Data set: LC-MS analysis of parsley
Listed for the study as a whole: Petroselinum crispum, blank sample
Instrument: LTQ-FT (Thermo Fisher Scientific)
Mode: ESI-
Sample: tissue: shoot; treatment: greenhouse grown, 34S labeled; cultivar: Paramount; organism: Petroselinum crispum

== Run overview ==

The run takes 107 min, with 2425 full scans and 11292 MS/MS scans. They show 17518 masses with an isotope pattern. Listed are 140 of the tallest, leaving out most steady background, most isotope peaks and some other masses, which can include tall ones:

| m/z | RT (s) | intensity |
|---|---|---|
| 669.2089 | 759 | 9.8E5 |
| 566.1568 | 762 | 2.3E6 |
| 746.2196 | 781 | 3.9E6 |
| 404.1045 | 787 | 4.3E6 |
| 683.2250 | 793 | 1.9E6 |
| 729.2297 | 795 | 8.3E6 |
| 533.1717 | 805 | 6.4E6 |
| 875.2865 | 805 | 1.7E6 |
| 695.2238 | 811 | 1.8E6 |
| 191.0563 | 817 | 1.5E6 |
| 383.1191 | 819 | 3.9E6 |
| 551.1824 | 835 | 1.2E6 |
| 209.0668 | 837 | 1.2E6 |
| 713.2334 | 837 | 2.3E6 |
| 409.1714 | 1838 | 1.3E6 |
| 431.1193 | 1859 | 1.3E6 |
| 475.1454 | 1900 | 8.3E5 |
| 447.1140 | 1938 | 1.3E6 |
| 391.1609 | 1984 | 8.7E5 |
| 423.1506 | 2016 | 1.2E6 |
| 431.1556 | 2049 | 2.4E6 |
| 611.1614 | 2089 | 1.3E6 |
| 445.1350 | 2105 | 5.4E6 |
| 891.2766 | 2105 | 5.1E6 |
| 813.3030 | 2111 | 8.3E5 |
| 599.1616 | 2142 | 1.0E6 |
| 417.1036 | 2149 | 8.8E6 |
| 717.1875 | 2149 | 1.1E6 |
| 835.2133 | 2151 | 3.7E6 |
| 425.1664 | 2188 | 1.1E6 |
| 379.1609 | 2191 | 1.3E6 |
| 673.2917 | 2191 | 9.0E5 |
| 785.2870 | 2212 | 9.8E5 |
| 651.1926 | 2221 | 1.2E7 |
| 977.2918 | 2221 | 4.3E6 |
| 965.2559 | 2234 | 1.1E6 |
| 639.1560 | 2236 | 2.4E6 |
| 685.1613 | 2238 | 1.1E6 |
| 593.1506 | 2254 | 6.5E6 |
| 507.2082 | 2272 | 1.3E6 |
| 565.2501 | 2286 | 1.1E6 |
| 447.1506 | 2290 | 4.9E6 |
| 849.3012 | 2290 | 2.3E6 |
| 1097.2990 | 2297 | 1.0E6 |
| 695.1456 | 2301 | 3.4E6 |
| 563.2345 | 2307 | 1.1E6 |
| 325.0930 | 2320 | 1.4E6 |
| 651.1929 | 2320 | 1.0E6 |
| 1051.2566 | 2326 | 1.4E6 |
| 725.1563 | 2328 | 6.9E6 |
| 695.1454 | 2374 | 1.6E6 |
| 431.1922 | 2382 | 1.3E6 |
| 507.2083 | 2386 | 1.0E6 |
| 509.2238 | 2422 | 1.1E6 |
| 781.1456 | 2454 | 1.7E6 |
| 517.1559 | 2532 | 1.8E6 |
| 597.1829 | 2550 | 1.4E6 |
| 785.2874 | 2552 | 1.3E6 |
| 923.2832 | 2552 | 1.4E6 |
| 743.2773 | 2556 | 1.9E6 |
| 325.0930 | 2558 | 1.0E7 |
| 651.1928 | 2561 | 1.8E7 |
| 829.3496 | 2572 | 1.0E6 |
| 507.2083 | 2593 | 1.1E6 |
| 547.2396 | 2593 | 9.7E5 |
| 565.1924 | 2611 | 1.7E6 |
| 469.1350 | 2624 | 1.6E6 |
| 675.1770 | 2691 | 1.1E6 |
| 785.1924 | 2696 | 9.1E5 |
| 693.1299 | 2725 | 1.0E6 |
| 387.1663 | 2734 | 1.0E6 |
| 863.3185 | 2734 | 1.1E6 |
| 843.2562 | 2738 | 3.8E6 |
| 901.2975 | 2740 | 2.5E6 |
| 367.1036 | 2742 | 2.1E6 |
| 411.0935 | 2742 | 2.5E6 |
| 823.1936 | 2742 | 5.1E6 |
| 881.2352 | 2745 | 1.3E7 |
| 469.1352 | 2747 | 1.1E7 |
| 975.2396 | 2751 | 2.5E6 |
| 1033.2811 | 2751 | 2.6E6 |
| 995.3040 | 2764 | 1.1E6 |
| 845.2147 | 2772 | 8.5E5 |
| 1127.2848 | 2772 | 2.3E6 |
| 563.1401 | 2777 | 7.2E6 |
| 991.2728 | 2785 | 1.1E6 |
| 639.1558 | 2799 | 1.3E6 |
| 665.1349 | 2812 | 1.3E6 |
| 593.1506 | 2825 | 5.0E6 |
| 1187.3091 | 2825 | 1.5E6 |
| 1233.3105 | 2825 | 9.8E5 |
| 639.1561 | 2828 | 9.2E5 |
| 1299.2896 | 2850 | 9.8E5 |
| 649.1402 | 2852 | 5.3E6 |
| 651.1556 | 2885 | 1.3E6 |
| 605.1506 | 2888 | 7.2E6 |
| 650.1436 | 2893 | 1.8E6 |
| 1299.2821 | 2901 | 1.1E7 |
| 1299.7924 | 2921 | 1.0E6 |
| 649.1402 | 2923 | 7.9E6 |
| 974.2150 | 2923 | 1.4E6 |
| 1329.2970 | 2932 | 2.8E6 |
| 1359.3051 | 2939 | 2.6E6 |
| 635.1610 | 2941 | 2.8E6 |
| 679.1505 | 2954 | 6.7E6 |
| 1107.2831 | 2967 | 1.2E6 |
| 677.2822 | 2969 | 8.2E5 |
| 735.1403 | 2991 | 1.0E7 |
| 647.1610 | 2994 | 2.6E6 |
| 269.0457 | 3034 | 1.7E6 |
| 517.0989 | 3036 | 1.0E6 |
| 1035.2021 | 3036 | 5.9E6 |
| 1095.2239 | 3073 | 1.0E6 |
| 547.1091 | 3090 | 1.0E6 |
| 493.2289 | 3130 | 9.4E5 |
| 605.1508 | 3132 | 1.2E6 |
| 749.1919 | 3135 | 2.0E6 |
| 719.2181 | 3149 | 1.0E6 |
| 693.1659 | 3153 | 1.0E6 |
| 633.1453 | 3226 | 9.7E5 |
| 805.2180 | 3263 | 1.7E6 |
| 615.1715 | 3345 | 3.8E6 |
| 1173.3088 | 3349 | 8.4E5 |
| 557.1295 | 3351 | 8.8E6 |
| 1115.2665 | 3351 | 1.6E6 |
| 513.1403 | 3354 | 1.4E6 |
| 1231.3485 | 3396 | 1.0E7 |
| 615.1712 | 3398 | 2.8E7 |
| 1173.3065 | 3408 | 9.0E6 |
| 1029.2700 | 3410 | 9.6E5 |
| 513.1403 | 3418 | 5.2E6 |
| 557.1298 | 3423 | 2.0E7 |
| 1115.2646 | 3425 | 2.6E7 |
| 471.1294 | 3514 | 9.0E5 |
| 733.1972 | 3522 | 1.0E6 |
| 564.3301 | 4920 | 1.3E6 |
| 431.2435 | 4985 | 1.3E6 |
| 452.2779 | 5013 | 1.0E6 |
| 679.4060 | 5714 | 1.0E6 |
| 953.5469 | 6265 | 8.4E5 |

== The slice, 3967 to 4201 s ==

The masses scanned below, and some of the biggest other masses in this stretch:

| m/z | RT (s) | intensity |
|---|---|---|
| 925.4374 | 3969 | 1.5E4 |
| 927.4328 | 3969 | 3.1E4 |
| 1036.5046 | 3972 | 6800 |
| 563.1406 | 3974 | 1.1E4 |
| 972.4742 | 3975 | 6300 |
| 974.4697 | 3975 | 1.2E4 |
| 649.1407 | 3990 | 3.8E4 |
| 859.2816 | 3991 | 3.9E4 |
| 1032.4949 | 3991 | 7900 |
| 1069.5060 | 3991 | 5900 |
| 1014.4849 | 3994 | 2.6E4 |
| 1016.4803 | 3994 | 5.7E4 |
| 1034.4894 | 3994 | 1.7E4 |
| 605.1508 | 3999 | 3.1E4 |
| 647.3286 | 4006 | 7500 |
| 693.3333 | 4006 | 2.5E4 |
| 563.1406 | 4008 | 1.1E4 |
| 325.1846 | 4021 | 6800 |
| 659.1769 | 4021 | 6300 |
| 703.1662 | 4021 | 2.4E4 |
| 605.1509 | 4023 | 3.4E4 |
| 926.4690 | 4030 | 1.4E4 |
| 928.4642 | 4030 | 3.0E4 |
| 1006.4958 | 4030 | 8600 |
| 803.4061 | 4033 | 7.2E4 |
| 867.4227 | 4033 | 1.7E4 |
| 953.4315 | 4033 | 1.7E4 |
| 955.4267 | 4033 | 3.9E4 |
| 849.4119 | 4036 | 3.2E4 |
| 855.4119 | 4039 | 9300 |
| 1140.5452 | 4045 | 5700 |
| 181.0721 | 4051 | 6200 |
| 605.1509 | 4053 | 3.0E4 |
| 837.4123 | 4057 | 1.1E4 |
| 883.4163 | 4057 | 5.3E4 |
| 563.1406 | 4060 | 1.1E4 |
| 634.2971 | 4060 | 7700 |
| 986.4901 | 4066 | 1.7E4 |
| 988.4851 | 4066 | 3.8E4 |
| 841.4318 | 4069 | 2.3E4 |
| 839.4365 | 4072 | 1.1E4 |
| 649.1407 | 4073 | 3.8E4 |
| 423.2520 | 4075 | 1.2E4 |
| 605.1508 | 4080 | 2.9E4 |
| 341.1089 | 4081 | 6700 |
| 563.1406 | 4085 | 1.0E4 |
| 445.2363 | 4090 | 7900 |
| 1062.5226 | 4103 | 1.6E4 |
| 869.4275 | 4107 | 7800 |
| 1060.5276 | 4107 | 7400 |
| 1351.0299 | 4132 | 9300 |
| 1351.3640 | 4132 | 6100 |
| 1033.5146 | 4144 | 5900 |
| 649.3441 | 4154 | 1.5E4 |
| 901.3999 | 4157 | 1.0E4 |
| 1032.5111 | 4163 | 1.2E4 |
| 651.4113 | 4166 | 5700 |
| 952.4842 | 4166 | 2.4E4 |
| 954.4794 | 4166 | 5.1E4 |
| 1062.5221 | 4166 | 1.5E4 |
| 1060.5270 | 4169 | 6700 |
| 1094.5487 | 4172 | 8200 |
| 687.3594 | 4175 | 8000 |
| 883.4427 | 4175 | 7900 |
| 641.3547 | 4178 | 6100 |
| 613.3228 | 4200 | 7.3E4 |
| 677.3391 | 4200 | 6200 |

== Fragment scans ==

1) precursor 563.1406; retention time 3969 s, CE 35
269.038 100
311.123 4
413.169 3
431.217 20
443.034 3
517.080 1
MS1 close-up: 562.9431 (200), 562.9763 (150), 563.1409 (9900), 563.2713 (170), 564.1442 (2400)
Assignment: Best ion formula, uncertain: C26H27O14-. A better scan would help confirm this.

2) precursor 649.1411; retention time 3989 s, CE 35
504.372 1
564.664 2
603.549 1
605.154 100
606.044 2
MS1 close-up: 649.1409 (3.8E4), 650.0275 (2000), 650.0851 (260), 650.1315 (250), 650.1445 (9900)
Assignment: Best ion formula, uncertain: C29H29O17-.
Peaks:
605.154 = C28H29O15-
Structure candidates for C29H30O17 [M-H]-, most likely first:
Malonylapiin, O=C(O)CC(=O)OCC1OC(Oc2cc(O)c3c(=O)cc(-c4ccc(O)cc4)oc3c2)C(OC2OCC(O)(CO)C2O)C(O)C1O: 18%
not listed: 82%

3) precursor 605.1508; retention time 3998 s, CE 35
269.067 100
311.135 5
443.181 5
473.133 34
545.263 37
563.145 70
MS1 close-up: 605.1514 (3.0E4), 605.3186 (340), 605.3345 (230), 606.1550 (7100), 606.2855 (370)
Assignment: The ion is C28H29O15-. A better scan would help confirm this.

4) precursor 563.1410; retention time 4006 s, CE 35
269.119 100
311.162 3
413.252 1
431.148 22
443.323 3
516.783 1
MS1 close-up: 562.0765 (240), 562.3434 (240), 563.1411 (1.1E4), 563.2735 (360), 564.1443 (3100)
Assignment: Best ion formula, uncertain: C26H27O14-. Another ion of the same compound would help confirm this.
Peaks:
269.119 = C17H17O3-

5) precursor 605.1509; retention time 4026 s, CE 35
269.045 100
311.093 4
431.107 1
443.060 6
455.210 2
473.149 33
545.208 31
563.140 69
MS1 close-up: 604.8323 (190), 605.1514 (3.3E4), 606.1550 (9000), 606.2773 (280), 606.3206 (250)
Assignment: Likely formula C28H30O15 ([M-H]-, ion C28H29O15-).
Peaks:
563.140 = C26H27O14-
443.060 = C21H15O11-
311.093 = C18H15O5-
269.045 = C15H9O5-

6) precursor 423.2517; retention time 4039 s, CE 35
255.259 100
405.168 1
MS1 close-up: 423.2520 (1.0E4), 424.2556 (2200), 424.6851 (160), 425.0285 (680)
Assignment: Best ion formula, uncertain: C20H40O7P-. Some main peaks are unassigned, so the spectrum may be mixed.

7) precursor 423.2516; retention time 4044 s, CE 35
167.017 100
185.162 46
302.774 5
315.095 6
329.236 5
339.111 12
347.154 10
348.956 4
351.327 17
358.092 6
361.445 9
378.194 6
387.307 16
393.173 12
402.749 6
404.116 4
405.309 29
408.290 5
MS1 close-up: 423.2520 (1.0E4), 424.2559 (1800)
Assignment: Best ion formula, uncertain: C20H40O7P-. Some main peaks are unassigned, so the spectrum may be mixed.

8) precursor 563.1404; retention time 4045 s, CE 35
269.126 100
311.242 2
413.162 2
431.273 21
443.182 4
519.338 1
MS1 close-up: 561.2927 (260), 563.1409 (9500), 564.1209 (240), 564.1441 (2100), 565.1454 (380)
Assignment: The ion is C26H27O14-. A better scan would help confirm this.

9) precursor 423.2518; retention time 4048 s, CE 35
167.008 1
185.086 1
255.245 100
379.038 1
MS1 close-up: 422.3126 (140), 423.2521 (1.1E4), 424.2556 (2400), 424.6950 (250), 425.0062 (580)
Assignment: Best ion formula, uncertain: C20H40O7P-. A better scan would help confirm this.

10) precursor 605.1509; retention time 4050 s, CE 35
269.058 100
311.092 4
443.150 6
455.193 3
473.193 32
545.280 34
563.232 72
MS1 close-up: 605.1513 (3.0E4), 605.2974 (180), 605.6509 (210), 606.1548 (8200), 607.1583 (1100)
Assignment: The ion is C28H29O15-. A better scan would help confirm this. Some main peaks are unassigned, so the spectrum may be mixed.

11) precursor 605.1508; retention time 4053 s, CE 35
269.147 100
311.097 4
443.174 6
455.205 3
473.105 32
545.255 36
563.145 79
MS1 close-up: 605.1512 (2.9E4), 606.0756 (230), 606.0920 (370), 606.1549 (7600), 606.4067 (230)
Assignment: The ion is C28H29O15-. A better scan would help confirm this. Some main peaks are unassigned, so the spectrum may be mixed.

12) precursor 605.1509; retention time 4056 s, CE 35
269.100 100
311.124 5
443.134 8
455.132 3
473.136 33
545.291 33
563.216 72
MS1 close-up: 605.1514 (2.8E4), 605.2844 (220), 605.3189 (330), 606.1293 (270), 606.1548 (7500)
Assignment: The ion is C28H29O15-. A better scan would help confirm this. Some main peaks are unassigned, so the spectrum may be mixed.

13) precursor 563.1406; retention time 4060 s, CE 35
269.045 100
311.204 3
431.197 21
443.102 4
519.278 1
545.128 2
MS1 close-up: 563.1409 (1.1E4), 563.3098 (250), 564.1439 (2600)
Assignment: Likely formula C26H28O14 ([M-H]-, ion C26H27O14-).
Peaks:
269.045 = C15H9O5-

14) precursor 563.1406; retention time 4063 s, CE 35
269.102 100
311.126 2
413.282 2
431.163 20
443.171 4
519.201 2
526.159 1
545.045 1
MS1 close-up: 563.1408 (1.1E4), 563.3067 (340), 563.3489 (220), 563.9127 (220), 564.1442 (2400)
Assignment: Likely formula C26H28O14 ([M-H]-, ion C26H27O14-). A better scan would help confirm this.
Peaks:
269.102 = C13H17O6-

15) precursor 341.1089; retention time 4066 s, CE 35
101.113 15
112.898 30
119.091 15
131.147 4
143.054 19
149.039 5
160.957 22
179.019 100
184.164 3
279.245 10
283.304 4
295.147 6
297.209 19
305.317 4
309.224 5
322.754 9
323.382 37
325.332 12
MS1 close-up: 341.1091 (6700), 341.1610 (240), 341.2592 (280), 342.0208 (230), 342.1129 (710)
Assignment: Best ion formula, uncertain: C12H21O11-. Some main peaks are unassigned, so the spectrum may be mixed.

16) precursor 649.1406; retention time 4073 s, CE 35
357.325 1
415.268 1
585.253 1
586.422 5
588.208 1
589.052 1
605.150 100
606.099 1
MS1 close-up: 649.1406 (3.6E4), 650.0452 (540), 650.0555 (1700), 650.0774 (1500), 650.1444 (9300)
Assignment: Best ion formula, uncertain: C29H29O17-.
Peaks:
605.150 = C28H29O15-
Structure candidates for C29H30O17 [M-H]-, most likely first:
Malonylapiin, O=C(O)CC(=O)OCC1OC(Oc2cc(O)c3c(=O)cc(-c4ccc(O)cc4)oc3c2)C(OC2OCC(O)(CO)C2O)C(O)C1O: 15%
not listed: 85%

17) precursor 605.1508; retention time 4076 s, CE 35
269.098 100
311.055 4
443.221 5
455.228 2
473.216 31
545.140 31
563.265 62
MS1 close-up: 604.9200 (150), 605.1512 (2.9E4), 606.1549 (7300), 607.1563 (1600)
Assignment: Best ion formula, uncertain: C28H29O15-. A better scan would help confirm this. Some main peaks are unassigned, so the spectrum may be mixed.

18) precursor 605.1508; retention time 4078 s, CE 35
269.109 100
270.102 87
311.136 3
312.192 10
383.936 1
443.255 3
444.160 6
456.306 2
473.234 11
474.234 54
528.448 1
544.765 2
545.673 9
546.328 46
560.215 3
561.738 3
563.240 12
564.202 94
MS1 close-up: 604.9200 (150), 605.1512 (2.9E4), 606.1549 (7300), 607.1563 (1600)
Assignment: Best ion formula, uncertain: C28H29O15-. A better scan would help confirm this. Some main peaks are unassigned, so the spectrum may be mixed.

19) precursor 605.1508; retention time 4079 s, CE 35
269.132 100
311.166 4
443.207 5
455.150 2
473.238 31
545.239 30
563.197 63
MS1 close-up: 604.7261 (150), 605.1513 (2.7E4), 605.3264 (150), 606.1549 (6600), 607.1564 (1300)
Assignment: Best ion formula, uncertain: C28H29O15-. A better scan would help confirm this. Some main peaks are unassigned, so the spectrum may be mixed.

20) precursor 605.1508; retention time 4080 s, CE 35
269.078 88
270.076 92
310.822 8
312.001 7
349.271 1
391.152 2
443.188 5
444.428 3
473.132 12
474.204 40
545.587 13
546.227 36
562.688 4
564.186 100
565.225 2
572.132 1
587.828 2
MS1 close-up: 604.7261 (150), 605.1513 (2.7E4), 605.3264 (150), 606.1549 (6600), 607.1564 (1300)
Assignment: Best ion formula, uncertain: C28H29O15-. A better scan would help confirm this. Some main peaks are unassigned, so the spectrum may be mixed.

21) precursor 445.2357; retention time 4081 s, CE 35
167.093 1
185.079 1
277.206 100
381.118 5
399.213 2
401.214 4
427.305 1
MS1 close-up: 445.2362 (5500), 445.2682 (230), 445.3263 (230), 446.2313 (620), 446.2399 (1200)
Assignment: Unassigned.

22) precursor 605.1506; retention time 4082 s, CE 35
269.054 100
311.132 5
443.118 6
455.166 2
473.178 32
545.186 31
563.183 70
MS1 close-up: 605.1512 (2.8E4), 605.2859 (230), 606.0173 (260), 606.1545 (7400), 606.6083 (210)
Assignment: Best ion formula, uncertain: C28H29O15-. A better scan would help confirm this.

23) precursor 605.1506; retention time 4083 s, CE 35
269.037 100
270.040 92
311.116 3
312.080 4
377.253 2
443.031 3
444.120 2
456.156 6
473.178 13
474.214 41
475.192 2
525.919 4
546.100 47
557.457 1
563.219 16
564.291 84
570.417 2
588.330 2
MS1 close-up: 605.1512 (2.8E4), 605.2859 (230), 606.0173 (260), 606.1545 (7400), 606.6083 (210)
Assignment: The ion is C28H29O15-. A better scan would help confirm this. Some main peaks are unassigned, so the spectrum may be mixed.

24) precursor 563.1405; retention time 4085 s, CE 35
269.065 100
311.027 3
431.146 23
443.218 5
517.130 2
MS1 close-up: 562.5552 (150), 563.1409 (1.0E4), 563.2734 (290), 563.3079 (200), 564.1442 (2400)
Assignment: Best ion formula, uncertain: C26H27O14-. A better scan would help confirm this.

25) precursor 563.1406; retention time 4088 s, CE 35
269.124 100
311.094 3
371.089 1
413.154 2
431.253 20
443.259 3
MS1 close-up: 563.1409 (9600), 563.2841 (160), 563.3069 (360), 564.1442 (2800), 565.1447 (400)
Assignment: Best ion formula, uncertain: C26H27O14-. A better scan would help confirm this.

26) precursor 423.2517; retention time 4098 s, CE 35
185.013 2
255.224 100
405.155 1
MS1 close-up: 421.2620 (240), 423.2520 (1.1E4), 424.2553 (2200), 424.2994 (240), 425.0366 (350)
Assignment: Best ion formula, uncertain: C20H40O7P-.

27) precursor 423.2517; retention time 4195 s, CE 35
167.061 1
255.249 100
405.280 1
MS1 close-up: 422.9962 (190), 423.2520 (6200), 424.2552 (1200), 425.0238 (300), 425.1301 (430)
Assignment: Best ion formula, uncertain: C20H40O7P-. A better scan would help confirm this. Some main peaks are unassigned, so the spectrum may be mixed.

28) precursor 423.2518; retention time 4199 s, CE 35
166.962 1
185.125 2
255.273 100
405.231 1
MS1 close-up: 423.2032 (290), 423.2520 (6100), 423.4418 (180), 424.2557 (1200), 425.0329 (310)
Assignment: Best ion formula, uncertain: C20H40O7P-. A better scan would help confirm this. Some main peaks are unassigned, so the spectrum may be mixed.

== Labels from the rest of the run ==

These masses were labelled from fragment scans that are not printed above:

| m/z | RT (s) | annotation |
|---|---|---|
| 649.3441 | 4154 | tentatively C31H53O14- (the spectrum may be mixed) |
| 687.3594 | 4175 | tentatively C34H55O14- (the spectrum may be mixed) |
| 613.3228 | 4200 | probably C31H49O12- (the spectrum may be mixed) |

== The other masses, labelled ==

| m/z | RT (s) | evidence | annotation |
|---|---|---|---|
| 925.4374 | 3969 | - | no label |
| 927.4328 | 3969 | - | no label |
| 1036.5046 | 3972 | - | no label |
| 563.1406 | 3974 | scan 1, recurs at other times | tentatively C26H27O14- (perhaps background, or a peak's tail) |
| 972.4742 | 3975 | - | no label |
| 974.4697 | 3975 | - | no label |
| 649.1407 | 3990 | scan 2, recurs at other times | tentatively C29H29O17- (perhaps background, or a peak's tail) |
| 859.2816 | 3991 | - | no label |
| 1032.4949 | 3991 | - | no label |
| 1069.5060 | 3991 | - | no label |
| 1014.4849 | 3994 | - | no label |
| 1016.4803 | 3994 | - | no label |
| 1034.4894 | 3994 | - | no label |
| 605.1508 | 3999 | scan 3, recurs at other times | probably C28H29O15- (perhaps background, or a peak's tail) |
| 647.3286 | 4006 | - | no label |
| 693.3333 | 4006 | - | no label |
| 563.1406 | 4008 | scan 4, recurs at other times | tentatively C26H27O14- (perhaps background, or a peak's tail) |
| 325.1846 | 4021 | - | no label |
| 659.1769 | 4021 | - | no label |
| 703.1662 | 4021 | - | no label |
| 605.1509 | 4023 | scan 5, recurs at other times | probably C28H30O15 [M-H]- (perhaps background, or a peak's tail) |
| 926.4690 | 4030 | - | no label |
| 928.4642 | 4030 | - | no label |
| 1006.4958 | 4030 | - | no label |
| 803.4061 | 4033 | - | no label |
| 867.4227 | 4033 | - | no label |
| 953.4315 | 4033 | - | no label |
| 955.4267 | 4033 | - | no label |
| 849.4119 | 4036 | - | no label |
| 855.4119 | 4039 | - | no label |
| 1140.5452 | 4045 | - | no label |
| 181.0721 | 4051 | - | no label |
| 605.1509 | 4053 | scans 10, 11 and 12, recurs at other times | probably C28H29O15- (the spectrum may be mixed) (perhaps background, or a peak's tail) |
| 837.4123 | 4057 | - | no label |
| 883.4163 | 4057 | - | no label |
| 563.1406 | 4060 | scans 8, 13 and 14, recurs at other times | probably C26H28O14 [M-H]- (perhaps background, or a peak's tail) |
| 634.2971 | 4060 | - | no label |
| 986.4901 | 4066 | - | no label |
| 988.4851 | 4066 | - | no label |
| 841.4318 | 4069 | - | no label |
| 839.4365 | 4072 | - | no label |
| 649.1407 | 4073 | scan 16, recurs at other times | tentatively C29H29O17- (perhaps background, or a peak's tail) |
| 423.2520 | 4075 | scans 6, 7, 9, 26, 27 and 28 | tentatively C20H40O7P- (the spectrum may be mixed) |
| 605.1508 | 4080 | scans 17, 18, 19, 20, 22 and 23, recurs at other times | tentatively C28H29O15- (the spectrum may be mixed) (perhaps background, or a peak's tail) |
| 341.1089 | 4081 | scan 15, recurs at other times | tentatively C12H21O11- (the spectrum may be mixed) (perhaps background, or a peak's tail) |
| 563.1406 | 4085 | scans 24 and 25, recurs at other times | tentatively C26H27O14- (perhaps background, or a peak's tail) |
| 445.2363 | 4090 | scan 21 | no label |
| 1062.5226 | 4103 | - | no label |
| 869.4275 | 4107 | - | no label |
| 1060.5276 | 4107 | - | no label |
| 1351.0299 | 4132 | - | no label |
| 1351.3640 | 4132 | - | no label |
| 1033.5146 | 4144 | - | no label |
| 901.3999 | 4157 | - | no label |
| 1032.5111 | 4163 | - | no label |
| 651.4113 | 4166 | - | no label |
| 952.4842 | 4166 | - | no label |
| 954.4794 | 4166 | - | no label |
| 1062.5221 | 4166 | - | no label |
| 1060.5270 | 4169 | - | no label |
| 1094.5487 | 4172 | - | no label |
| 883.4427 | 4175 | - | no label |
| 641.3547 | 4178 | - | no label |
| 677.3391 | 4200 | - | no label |